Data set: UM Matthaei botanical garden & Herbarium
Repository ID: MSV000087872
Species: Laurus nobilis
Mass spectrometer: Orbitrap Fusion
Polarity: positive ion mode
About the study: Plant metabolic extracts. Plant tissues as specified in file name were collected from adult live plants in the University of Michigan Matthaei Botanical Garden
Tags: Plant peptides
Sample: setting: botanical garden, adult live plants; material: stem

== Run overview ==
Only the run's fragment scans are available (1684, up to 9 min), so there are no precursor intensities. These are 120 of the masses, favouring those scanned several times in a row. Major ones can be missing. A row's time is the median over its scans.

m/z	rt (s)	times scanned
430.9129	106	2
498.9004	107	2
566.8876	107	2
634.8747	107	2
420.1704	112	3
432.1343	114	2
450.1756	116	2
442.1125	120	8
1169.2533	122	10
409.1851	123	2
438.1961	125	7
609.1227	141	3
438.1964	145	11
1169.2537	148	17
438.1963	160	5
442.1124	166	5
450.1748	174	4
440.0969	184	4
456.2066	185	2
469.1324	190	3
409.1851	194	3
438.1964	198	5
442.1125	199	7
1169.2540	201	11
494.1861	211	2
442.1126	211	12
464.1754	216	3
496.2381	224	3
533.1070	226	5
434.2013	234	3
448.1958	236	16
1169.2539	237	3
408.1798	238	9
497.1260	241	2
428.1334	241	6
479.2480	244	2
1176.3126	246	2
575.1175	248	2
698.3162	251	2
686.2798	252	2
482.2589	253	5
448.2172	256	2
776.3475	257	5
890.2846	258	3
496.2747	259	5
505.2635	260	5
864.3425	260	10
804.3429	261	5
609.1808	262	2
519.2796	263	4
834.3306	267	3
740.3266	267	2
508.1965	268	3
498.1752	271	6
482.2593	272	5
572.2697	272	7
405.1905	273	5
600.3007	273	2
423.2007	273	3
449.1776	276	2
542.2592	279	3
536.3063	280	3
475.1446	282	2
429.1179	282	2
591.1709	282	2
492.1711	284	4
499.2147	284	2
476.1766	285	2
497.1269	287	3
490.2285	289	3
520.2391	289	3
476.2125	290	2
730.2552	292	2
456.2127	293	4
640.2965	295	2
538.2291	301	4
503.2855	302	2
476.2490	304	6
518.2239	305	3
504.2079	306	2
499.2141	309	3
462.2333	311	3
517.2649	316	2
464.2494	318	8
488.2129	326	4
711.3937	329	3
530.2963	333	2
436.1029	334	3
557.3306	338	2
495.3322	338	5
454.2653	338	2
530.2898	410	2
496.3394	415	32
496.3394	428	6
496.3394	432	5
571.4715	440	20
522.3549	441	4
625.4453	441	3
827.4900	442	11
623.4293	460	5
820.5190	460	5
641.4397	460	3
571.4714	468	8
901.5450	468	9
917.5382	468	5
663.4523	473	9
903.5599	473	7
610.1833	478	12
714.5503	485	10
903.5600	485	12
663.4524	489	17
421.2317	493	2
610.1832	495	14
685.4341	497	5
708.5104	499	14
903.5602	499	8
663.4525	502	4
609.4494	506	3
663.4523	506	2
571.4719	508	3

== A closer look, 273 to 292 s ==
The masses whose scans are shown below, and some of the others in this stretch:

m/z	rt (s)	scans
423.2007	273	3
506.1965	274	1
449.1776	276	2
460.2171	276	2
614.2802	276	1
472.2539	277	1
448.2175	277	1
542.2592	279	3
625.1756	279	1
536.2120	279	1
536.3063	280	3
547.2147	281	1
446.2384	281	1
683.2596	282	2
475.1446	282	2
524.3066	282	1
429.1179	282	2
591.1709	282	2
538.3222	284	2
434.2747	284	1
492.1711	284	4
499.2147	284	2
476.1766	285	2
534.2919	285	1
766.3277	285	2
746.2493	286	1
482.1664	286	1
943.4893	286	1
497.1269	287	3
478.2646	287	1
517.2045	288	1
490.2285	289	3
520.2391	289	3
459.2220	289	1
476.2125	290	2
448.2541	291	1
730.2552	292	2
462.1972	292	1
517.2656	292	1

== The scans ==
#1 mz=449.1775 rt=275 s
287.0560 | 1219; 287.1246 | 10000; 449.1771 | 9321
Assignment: C21H30NaO9+; most likely C21H30O9 as [M+Na]+. No structure assigned.
Annotated peaks: 287.1246 C15H20NaO4+ (loss of C6H10O5) | 449.1771 C21H30NaO9+ (precursor)

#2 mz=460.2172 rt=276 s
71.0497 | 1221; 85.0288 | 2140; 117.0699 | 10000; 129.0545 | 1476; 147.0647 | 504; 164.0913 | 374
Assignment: [M+NH4]+ of C21H30O10; a weak lead is CC1OC(OCC2OC(OCC=Cc3ccccc3)C(O)C(O)C2O)C(O)C(O)C1O or something close to it. Likely class: Fatty Acyls.
Annotated peaks: 71.0497 C4H7O+ | 85.0288 C4H5O2+ | 117.0699 C9H9+ | 129.0545 C6H9O3+ | 147.0647 C6H11O4+
Candidates for C21H30O10 [M+NH4]+, with the chance of each: CC1OC(OCC2OC(OCC=Cc3ccccc3)C(O)C(O)C2O)C(O)C(O)C1O 0.33 | not listed 0.67

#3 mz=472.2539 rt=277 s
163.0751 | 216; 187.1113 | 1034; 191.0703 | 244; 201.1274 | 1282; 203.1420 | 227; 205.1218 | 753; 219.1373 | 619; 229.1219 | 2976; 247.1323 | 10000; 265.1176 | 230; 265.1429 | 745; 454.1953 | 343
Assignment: C23H38NO9+; most likely C23H34O9 as [M+NH4]+. No structure assigned. Likely class: Prenol lipids.
Annotated peaks: 187.1113 C13H15O+ | 201.1274 C14H17O+ | 205.1218 C13H17O2+ | 219.1373 C14H19O2+ | 229.1219 C15H17O2+ | 247.1323 C15H19O3+ | 265.1429 C15H21O4+

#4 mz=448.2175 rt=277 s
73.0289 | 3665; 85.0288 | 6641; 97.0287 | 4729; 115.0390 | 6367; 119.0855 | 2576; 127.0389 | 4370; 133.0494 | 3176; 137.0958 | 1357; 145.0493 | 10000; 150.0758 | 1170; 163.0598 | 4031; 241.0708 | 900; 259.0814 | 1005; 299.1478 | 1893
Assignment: C20H34NO10+; most likely C20H30O10 as [M+NH4]+. No structure assigned.
Annotated peaks: 73.0289 C3H5O2+ | 85.0288 C4H5O2+ | 97.0287 C5H5O2+ | 115.0390 C5H7O3+ | 119.0855 C9H11+ | 127.0389 C6H7O3+ | 133.0494 C5H9O4+ | 137.0958 C9H13O+ | 145.0493 C6H9O4+ | 150.0758 C5H12NO4+ | 163.0598 C6H11O5+ | 241.0708 C11H13O6+ | 259.0814 C11H15O7+ (loss of C9H19NO3) | 299.1478 C15H23O6+ (loss of C5H11NO4)

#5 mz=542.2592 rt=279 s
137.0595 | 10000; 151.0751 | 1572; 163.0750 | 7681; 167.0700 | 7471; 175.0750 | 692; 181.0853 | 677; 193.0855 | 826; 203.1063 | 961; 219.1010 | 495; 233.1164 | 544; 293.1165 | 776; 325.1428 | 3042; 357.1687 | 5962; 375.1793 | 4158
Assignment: C26H40NO11+; most likely C26H36O11 as [M+NH4]+. No structure assigned.
Annotated peaks: 137.0595 C8H9O2+ | 151.0751 C9H11O2+ | 163.0750 C10H11O2+ | 167.0700 C9H11O3+ | 175.0750 C11H11O2+ | 181.0853 C10H13O3+ | 193.0855 C11H13O3+ | 203.1063 C13H15O2+ | 219.1010 C13H15O3+ | 233.1164 C14H17O3+ | 293.1165 C19H17O3+ | 375.1793 C21H27O6+ (loss of C5H13NO5)

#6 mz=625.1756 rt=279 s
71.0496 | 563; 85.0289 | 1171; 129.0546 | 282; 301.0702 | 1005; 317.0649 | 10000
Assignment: The ion is C28H33O16+. Likely class: Flavonoids.
Annotated peaks: 71.0496 C4H7O+ | 85.0289 C4H5O2+ | 301.0702 C16H13O6+ | 317.0649 C16H13O7+

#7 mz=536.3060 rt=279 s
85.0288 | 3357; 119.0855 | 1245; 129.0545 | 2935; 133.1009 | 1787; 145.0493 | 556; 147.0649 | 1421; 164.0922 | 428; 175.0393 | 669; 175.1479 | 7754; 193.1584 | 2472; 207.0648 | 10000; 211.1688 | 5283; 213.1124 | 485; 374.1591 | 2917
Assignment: C25H46NO11+; most likely C25H42O11 as [M+NH4]+. No structure assigned.
Annotated peaks: 85.0288 C4H5O2+ | 119.0855 C9H11+ | 129.0545 C6H9O3+ | 133.1009 C10H13+ | 145.0493 C6H9O4+ | 147.0649 C6H11O4+ | 164.0922 C6H14NO4+ | 175.0393 C10H7O3+ | 175.1479 C13H19+ | 193.1584 C13H21O+ | 207.0648 C11H11O4+ | 211.1688 C13H23O2+ | 213.1124 C11H17O4+ | 374.1591 C17H26O9+•

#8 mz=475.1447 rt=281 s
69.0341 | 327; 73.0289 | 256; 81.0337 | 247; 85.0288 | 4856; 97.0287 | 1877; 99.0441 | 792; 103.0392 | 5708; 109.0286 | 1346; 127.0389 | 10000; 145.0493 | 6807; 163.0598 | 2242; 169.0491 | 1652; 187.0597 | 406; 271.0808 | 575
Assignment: C20H27O13+; most likely C20H26O13 as [M+H]+. No structure assigned.
Annotated peaks: 85.0288 C4H5O2+ | 97.0287 C5H5O2+ | 99.0441 C5H7O2+ | 103.0392 C4H7O3+ | 109.0286 C6H5O2+ | 127.0389 C6H7O3+ | 145.0493 C6H9O4+ | 163.0598 C6H11O5+ | 169.0491 C8H9O4+ | 187.0597 C8H11O5+ | 271.0808 C12H15O7+

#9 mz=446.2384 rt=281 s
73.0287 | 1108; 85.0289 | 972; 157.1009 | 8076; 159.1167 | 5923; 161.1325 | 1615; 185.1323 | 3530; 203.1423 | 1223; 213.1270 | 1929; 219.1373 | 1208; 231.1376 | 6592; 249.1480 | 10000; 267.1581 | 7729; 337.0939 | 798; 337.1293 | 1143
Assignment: C21H36NO9+; most likely C21H32O9 as [M+NH4]+. No structure assigned. Likely class: Prenol lipids.
Annotated peaks: 73.0287 C3H5O2+ | 85.0289 C4H5O2+ | 157.1009 C12H13+ | 159.1167 C12H15+ | 161.1325 C12H17+ | 185.1323 C14H17+ | 203.1423 C14H19O+ | 213.1270 C15H17O+ | 219.1373 C14H19O2+ | 231.1376 C15H19O2+ | 249.1480 C15H21O3+ (loss of C6H15NO6) | 267.1581 C15H23O4+ (loss of C6H13NO5)

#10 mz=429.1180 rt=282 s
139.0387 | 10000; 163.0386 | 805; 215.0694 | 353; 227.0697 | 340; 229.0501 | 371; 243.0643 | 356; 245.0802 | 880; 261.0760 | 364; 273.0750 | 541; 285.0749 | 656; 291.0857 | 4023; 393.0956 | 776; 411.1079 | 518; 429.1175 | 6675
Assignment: C22H21O9+; most likely C22H20O9 as [M+H]+. No structure assigned.
Annotated peaks: 139.0387 C7H7O3+ | 163.0386 C9H7O3+ | 245.0802 C14H13O4+ (loss of C8H8O5) | 273.0750 C15H13O5+ (loss of C7H8O4) | 285.0749 C16H13O5+ (loss of C6H8O4) | 291.0857 C15H15O6+ (loss of C7H6O3) | 393.0956 C22H17O7+ (loss of 2 H2O) | 411.1079 C22H19O8+ (loss of H2O) | 429.1175 C22H21O9+ (precursor)

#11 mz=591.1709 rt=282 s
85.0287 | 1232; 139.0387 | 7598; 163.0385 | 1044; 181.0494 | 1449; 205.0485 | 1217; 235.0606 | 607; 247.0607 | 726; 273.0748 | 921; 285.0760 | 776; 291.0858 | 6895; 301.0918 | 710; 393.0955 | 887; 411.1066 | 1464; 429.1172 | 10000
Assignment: C28H31O14+; most likely C28H30O14 as [M+H]+. No structure assigned. Likely class: Flavonoids.
Annotated peaks: 85.0287 C4H5O2+ | 139.0387 C7H7O3+ | 163.0385 C9H7O3+ | 181.0494 C9H9O4+ | 205.0485 C11H9O4+ | 235.0606 C12H11O5+ | 247.0607 C13H11O5+ | 273.0748 C15H13O5+ | 285.0760 C16H13O5+ | 291.0858 C15H15O6+ | 301.0918 C13H17O8+ | 393.0955 C22H17O7+ (loss of C6H14O7) | 411.1066 C22H19O8+ (loss of C6H12O6) | 429.1172 C22H21O9+ (loss of C6H10O5)

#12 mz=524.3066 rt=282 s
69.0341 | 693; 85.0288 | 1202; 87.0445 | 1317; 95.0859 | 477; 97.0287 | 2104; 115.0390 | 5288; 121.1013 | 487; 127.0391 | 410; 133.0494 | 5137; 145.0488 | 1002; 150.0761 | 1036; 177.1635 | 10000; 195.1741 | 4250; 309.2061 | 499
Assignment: Level 2: C24H42O11 | [M+NH4]+ | CC(O)C=CC1C(C)CC(OC2OC(COC3OCC(O)(CO)C3O)C(O)C(O)C2O)CC1(C)C Regioisomers cannot be ruled out by MS2.
Annotated peaks: 85.0288 C4H5O2+ | 87.0445 C4H7O2+ | 97.0287 C5H5O2+ | 115.0390 C5H7O3+ | 121.1013 C9H13+ | 127.0391 C6H7O3+ | 133.0494 C5H9O4+ | 145.0488 C6H9O4+ | 150.0761 C5H12NO4+ | 177.1635 C13H21+ | 195.1741 C13H23O+

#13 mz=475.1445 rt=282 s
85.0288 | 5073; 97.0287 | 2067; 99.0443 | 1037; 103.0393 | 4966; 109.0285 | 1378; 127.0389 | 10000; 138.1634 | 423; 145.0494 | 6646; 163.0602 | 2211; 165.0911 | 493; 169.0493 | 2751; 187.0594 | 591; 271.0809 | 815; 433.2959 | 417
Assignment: C20H27O13+; most likely C20H26O13 as [M+H]+. No structure assigned.
Annotated peaks: 85.0288 C4H5O2+ | 97.0287 C5H5O2+ | 99.0443 C5H7O2+ | 103.0393 C4H7O3+ | 109.0285 C6H5O2+ | 127.0389 C6H7O3+ | 145.0494 C6H9O4+ | 163.0602 C6H11O5+ | 165.0911 C10H13O2+ | 169.0493 C8H9O4+ | 187.0594 C8H11O5+ | 271.0809 C12H15O7+

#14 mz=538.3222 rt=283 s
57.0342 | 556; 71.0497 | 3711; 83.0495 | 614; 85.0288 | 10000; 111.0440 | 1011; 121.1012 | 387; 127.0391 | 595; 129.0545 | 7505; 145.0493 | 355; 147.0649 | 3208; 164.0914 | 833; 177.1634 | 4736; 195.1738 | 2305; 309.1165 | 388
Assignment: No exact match. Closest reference: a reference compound, CC(O)C=CC1C(C)CC(OC2OC(COC3OCC(O)(CO)C3O)C(O)C(O)C2O)CC1(C)C ([M+NH4]+ 524.3065), shifted by +14.0157 (+CH2). That gives C25H44O11 ([M+NH4]+). The link is tentative.
Annotated peaks: 57.0342 C3H5O+ | 71.0497 C4H7O+ | 83.0495 C5H7O+ | 85.0288 C4H5O2+ | 111.0440 C6H7O2+ | 121.1012 C9H13+ | 127.0391 C6H7O3+ | 129.0545 C6H9O3+ | 145.0493 C6H9O4+ | 147.0649 C6H11O4+ | 164.0914 C6H14NO4+ | 177.1634 C13H21+ | 195.1738 C13H23O+ | 309.1165 C12H21O9+

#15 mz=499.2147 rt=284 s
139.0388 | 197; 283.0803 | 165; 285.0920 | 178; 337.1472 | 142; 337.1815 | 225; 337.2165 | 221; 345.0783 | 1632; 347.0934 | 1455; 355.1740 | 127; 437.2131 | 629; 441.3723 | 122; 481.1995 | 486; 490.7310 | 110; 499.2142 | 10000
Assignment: C22H36NaO11+; most likely C22H36O11 as [M+Na]+. No structure assigned.
Annotated peaks: 139.0388 C7H7O3+ | 345.0783 C12H18NaO10+ (loss of C10H18O) | 347.0934 C12H20NaO10+ (loss of C10H16O) | 437.2131 C21H34NaO8+ (loss of CH2O3) | 499.2142 C22H36NaO11+ (precursor)
Candidates for C22H36O11 [M+Na]+, with the chance of each: C=CC(C)(CCC=C(C)CO)OC1OC(COC(=O)CC(C)(O)CC(=O)O)C(O)C(O)C1O (in silico) 0.14 | not listed 0.86

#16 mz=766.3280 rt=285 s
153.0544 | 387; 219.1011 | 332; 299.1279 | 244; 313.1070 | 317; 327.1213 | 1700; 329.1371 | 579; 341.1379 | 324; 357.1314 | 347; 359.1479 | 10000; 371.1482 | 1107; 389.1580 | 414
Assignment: C37H52NO16+; most likely C37H48O16 as [M+NH4]+. No structure assigned. Likely class: 2-arylbenzofuran flavonoids.
Annotated peaks: 327.1213 C19H19O5+ | 329.1371 C19H21O5+ | 359.1479 C20H23O6+ | 371.1482 C21H23O6+ | 389.1580 C21H25O7+

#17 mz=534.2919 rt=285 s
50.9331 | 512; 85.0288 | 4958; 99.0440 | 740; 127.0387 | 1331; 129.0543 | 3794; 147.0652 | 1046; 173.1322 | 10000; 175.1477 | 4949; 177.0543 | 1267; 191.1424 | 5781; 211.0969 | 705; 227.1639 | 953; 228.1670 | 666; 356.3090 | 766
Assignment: C25H44NO11+; most likely C25H40O11 as [M+NH4]+. No structure assigned.
Annotated peaks: 85.0288 C4H5O2+ | 99.0440 C5H7O2+ | 127.0387 C6H7O3+ | 129.0543 C6H9O3+ | 147.0652 C6H11O4+ | 173.1322 C13H17+ | 175.1477 C13H19+ | 177.0543 C10H9O3+ | 191.1424 C13H19O+ | 211.0969 C11H15O4+ | 227.1639 C13H23O3+

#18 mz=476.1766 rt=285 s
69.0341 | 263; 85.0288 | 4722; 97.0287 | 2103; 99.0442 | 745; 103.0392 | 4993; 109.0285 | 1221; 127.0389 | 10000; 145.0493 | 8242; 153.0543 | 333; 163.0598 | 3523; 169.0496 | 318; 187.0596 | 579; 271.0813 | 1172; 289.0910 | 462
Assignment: Level 3: related to the [M+NH4]+ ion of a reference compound, COC(=O)c1ccccc1OC1OC(CO)C(O)C(O)C1OC1OC(C)C(O)C(O)C1O, with -H2 (-2.0157 Da). So [M+NH4]+ of C20H26O12. The formula is firmer than the structure.
Annotated peaks: 69.0341 C4H5O+ | 85.0288 C4H5O2+ | 97.0287 C5H5O2+ | 103.0392 C4H7O3+ | 109.0285 C6H5O2+ | 127.0389 C6H7O3+ | 145.0493 C6H9O4+ | 153.0543 C8H9O3+ | 163.0598 C6H11O5+ | 271.0813 C12H15O7+

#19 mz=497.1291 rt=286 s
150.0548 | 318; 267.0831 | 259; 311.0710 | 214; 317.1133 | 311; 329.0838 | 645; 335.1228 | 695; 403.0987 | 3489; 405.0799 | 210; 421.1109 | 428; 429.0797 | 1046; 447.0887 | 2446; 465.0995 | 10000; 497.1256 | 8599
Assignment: Appears at about the same time as scan 8, and the two masses fit one molecule, C20H26O13, as [M+H]+ there and [M+Na]+ here. So this ion is probably C20H26NaO13+.
Annotated peaks: 329.0838 C12H18NaO9+ (loss of C8H8O4) | 403.0987 C18H20NaO9+ (loss of C2H6O4) | 465.0995 C19H22NaO12+ (loss of CH4O) | 497.1256 C20H26NaO13+ (precursor)

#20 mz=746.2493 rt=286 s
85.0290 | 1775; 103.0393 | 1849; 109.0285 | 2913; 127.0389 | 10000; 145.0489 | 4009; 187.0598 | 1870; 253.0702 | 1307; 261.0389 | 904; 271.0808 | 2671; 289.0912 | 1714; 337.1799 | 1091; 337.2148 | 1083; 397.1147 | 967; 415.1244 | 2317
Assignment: Tentative composition C32H44NO19+.
Annotated peaks: 85.0290 C4H5O2+ | 103.0393 C4H7O3+ | 109.0285 C6H5O2+ | 127.0389 C6H7O3+ | 145.0489 C6H9O4+ | 187.0598 C8H11O5+ | 253.0702 C12H13O6+ | 261.0389 C13H9O6+ | 271.0808 C12H15O7+ | 289.0912 C12H17O8+ | 337.1799 C22H25O3+ | 337.2148 C23H29O2+ | 397.1147 C18H21O10+ | 415.1244 C18H23O11+

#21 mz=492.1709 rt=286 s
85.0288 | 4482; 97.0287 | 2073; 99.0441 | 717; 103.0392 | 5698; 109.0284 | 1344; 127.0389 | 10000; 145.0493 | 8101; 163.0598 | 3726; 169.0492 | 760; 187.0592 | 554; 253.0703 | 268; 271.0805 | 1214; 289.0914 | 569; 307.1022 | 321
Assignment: Comes out with scan 8, and the two masses fit one molecule, C20H26O13, as [M+H]+ there and [M+NH4]+ here. The ion is then C20H30NO13+.
Annotated peaks: 85.0288 C4H5O2+ | 97.0287 C5H5O2+ | 99.0441 C5H7O2+ | 103.0392 C4H7O3+ | 109.0284 C6H5O2+ | 127.0389 C6H7O3+ | 145.0493 C6H9O4+ | 163.0598 C6H11O5+ | 169.0492 C8H9O4+ | 187.0592 C8H11O5+ | 271.0805 C12H15O7+ | 289.0914 C12H17O8+

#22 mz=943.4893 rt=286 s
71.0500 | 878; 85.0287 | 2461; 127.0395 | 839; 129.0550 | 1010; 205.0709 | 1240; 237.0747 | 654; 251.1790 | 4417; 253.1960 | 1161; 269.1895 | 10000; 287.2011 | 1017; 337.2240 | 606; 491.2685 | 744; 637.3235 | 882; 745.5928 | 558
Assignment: C47H75O19+; most likely C47H74O19 as [M+H]+. No structure assigned. Likely class: Steroids and steroid derivatives.
Annotated peaks: 71.0500 C4H7O+ | 85.0287 C4H5O2+ | 127.0395 C6H7O3+ | 129.0550 C6H9O3+ | 205.0709 C8H13O6+ | 237.0747 C12H13O5+ | 251.1790 C19H23+ | 253.1960 C19H25+ | 269.1895 C19H25O+ | 287.2011 C19H27O2+ | 337.2240 C16H33O7+ | 491.2685 C20H43O13+

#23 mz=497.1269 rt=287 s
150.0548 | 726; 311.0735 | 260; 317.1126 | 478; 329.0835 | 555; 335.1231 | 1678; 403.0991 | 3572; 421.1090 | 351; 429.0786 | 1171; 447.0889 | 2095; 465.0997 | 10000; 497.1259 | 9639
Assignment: Elutes with scan 8, and together they fit one molecule, C20H26O13, as [M+H]+ there and [M+Na]+ here. The ion is then C20H26NaO13+.
Annotated peaks: 329.0835 C12H18NaO9+ (loss of C8H8O4) | 403.0991 C18H20NaO9+ (loss of C2H6O4) | 465.0997 C19H22NaO12+ (loss of CH4O) | 497.1259 C20H26NaO13+ (precursor)

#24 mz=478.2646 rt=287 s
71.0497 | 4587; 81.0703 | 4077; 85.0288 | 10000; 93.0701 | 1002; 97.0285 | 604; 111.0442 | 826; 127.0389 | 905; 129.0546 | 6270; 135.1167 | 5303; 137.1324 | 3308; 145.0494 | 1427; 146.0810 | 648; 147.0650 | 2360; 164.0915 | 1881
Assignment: C22H40NO10+; most likely C22H36O10 as [M+NH4]+. No structure assigned. Likely class: Prenol lipids.
Annotated peaks: 71.0497 C4H7O+ | 81.0703 C6H9+ | 85.0288 C4H5O2+ | 93.0701 C7H9+ | 97.0285 C5H5O2+ | 111.0442 C6H7O2+ | 127.0389 C6H7O3+ | 129.0546 C6H9O3+ | 135.1167 C10H15+ | 137.1324 C10H17+ | 145.0494 C6H9O4+ | 147.0650 C6H11O4+ | 164.0915 C6H14NO4+
Candidates for C22H36O10 [M+NH4]+, with the chance of each: CC1OC(OCC2OC(OCC3=CCC4CC3C4(C)C)C(O)C(O)C2O)C(O)C(O)C1O (in silico) 0.12 | C=C1C(OC2OC(COC3OC(C)C(O)C(O)C3O)C(O)C(O)C2O)CC2CC1C2(C)C 0.10 | not listed 0.78

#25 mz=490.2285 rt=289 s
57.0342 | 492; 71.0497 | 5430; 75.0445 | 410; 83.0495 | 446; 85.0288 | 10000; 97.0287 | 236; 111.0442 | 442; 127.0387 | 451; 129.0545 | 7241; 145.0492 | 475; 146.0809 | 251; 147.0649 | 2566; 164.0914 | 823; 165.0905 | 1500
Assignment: [M+NH4]+ of C22H32O11; a weak lead is Eugenol rutinoside, C=CCc1ccc(OC2OC(COC3OC(C)C(O)C(O)C3O)C(O)C(O)C2O)c(OC)c1 or something close to it.
Annotated peaks: 57.0342 C3H5O+ | 71.0497 C4H7O+ | 75.0445 C3H7O2+ | 83.0495 C5H7O+ | 85.0288 C4H5O2+ | 111.0442 C6H7O2+ | 127.0387 C6H7O3+ | 129.0545 C6H9O3+ | 145.0492 C6H9O4+ | 147.0649 C6H11O4+ | 164.0914 C6H14NO4+ | 165.0905 C10H13O2+
Candidates for C22H32O11 [M+NH4]+, with the chance of each: Eugenol rutinoside, C=CCc1ccc(OC2OC(COC3OC(C)C(O)C(O)C3O)C(O)C(O)C2O)c(OC)c1 0.35 | not listed 0.65

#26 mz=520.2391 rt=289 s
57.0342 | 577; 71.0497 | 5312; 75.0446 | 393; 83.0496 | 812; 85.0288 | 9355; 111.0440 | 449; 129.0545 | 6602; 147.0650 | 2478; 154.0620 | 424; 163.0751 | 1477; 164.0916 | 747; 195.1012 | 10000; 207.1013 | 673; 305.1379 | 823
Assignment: [M+NH4]+ of C23H34O12; a weak lead is C=CCc1cc(OC)c(OC2OC(COC3OC(C)C(O)C(O)C3O)C(O)C(O)C2O)c(OC)c1 or something close to it. Likely class: Organooxygen compounds.
Annotated peaks: 57.0342 C3H5O+ | 71.0497 C4H7O+ | 83.0496 C5H7O+ | 85.0288 C4H5O2+ | 111.0440 C6H7O2+ | 129.0545 C6H9O3+ | 147.0650 C6H11O4+ | 163.0751 C10H11O2+ | 164.0916 C6H14NO4+ | 195.1012 C11H15O3+ | 207.1013 C12H15O3+
Candidates for C23H34O12 [M+NH4]+, with the chance of each: C=CCc1cc(OC)c(OC2OC(COC3OC(C)C(O)C(O)C3O)C(O)C(O)C2O)c(OC)c1 0.38 | not listed 0.62

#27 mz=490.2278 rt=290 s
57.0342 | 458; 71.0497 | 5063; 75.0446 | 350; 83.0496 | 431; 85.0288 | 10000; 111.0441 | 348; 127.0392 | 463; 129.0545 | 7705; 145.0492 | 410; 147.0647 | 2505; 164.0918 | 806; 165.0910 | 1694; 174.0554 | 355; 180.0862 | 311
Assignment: [M+NH4]+ of C22H32O11; a weak lead is Eugenol rutinoside, C=CCc1ccc(OC2OC(COC3OC(C)C(O)C(O)C3O)C(O)C(O)C2O)c(OC)c1 or something close to it.
Annotated peaks: 57.0342 C3H5O+ | 71.0497 C4H7O+ | 83.0496 C5H7O+ | 85.0288 C4H5O2+ | 127.0392 C6H7O3+ | 129.0545 C6H9O3+ | 145.0492 C6H9O4+ | 147.0647 C6H11O4+ | 164.0918 C6H14NO4+ | 165.0910 C10H13O2+
Candidates for C22H32O11 [M+NH4]+, with the chance of each: Eugenol rutinoside, C=CCc1ccc(OC2OC(COC3OC(C)C(O)C(O)C3O)C(O)C(O)C2O)c(OC)c1 0.35 | not listed 0.65

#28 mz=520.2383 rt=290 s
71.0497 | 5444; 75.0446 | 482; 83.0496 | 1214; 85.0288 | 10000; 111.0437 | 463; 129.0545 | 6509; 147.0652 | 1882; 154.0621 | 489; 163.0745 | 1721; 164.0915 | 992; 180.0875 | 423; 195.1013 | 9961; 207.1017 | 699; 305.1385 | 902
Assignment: [M+NH4]+ of C23H34O12; a weak lead is C=CCc1cc(OC)c(OC2OC(COC3OC(C)C(O)C(O)C3O)C(O)C(O)C2O)c(OC)c1 or something close to it.
Annotated peaks: 71.0497 C4H7O+ | 75.0446 C3H7O2+ | 83.0496 C5H7O+ | 85.0288 C4H5O2+ | 111.0437 C6H7O2+ | 129.0545 C6H9O3+ | 147.0652 C6H11O4+ | 163.0745 C10H11O2+ | 164.0915 C6H14NO4+ | 180.0875 C6H14NO5+ | 195.1013 C11H15O3+ | 207.1017 C12H15O3+
Candidates for C23H34O12 [M+NH4]+, with the chance of each: C=CCc1cc(OC)c(OC2OC(COC3OC(C)C(O)C(O)C3O)C(O)C(O)C2O)c(OC)c1 0.38 | not listed 0.62

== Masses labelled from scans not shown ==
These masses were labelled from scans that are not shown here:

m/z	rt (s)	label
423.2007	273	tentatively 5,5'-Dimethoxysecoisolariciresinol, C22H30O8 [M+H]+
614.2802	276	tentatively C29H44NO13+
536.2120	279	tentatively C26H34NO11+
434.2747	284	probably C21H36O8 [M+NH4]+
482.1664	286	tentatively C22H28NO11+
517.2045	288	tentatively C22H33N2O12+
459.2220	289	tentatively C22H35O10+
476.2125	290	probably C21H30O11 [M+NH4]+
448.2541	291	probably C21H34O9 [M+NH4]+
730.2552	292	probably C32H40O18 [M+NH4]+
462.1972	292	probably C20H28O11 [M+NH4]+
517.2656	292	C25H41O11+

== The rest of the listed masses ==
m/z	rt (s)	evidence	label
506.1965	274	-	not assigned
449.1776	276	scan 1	probably C21H30O9 [M+Na]+
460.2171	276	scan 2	tentatively CC1OC(OCC2OC(OCC=Cc3ccccc3)C(O)C(O)C2O)C(O)C(O)C1O or an isomer, C21H30O10 [M+NH4]+
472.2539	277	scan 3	probably C23H34O9 [M+NH4]+
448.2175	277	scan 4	probably C20H30O10 [M+NH4]+
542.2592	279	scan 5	probably C26H36O11 [M+NH4]+
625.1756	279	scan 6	C28H33O16+
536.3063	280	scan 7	probably C25H42O11 [M+NH4]+
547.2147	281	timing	probably [M+Na]+ of the molecule that gives 542.2592 (C26H36O11)
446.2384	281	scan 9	probably C21H32O9 [M+NH4]+
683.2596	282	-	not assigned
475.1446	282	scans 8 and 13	probably C20H26O13 [M+H]+
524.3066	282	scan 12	putatively CC(O)C=CC1C(C)CC(OC2OC(COC3OCC(O)(CO)C3O)C(O)C(O)C2O)CC1(C)C or an isomer, C24H42O11 [M+NH4]+
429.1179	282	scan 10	probably C22H20O9 [M+H]+
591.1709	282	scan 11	probably C28H30O14 [M+H]+
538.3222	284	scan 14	probably C25H44O11 [M+NH4]+
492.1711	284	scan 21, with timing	probably [M+NH4]+ of the molecule that gives 475.1446 (C20H26O13)
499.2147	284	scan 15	probably C22H36O11 [M+Na]+
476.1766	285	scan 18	probably C20H26O12 [M+NH4]+
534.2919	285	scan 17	probably C25H40O11 [M+NH4]+
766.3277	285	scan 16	probably C37H48O16 [M+NH4]+
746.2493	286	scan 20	tentatively C32H44NO19+
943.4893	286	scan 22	probably C47H74O19 [M+H]+
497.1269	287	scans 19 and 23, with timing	probably [M+Na]+ of the molecule that gives 475.1446 (C20H26O13)
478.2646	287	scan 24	probably C22H36O10 [M+NH4]+
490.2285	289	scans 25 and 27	tentatively Eugenol rutinoside or an isomer, C22H32O11 [M+NH4]+
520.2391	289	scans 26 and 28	tentatively C=CCc1cc(OC)c(OC2OC(COC3OC(C)C(O)C(O)C3O)C(O)C(O)C2O)c(OC)c1 or an isomer, C23H34O12 [M+NH4]+

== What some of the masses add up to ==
- At 279 s, 2 masses probably come from one molecule, C26H36O11: 542.2592 [M+NH4]+ and 547.2147 [M+Na]+.
- At 282 s, 3 masses probably come from one molecule, C20H26O13: 475.1446 [M+H]+, 497.1269 [M+Na]+ and 492.1711 [M+NH4]+.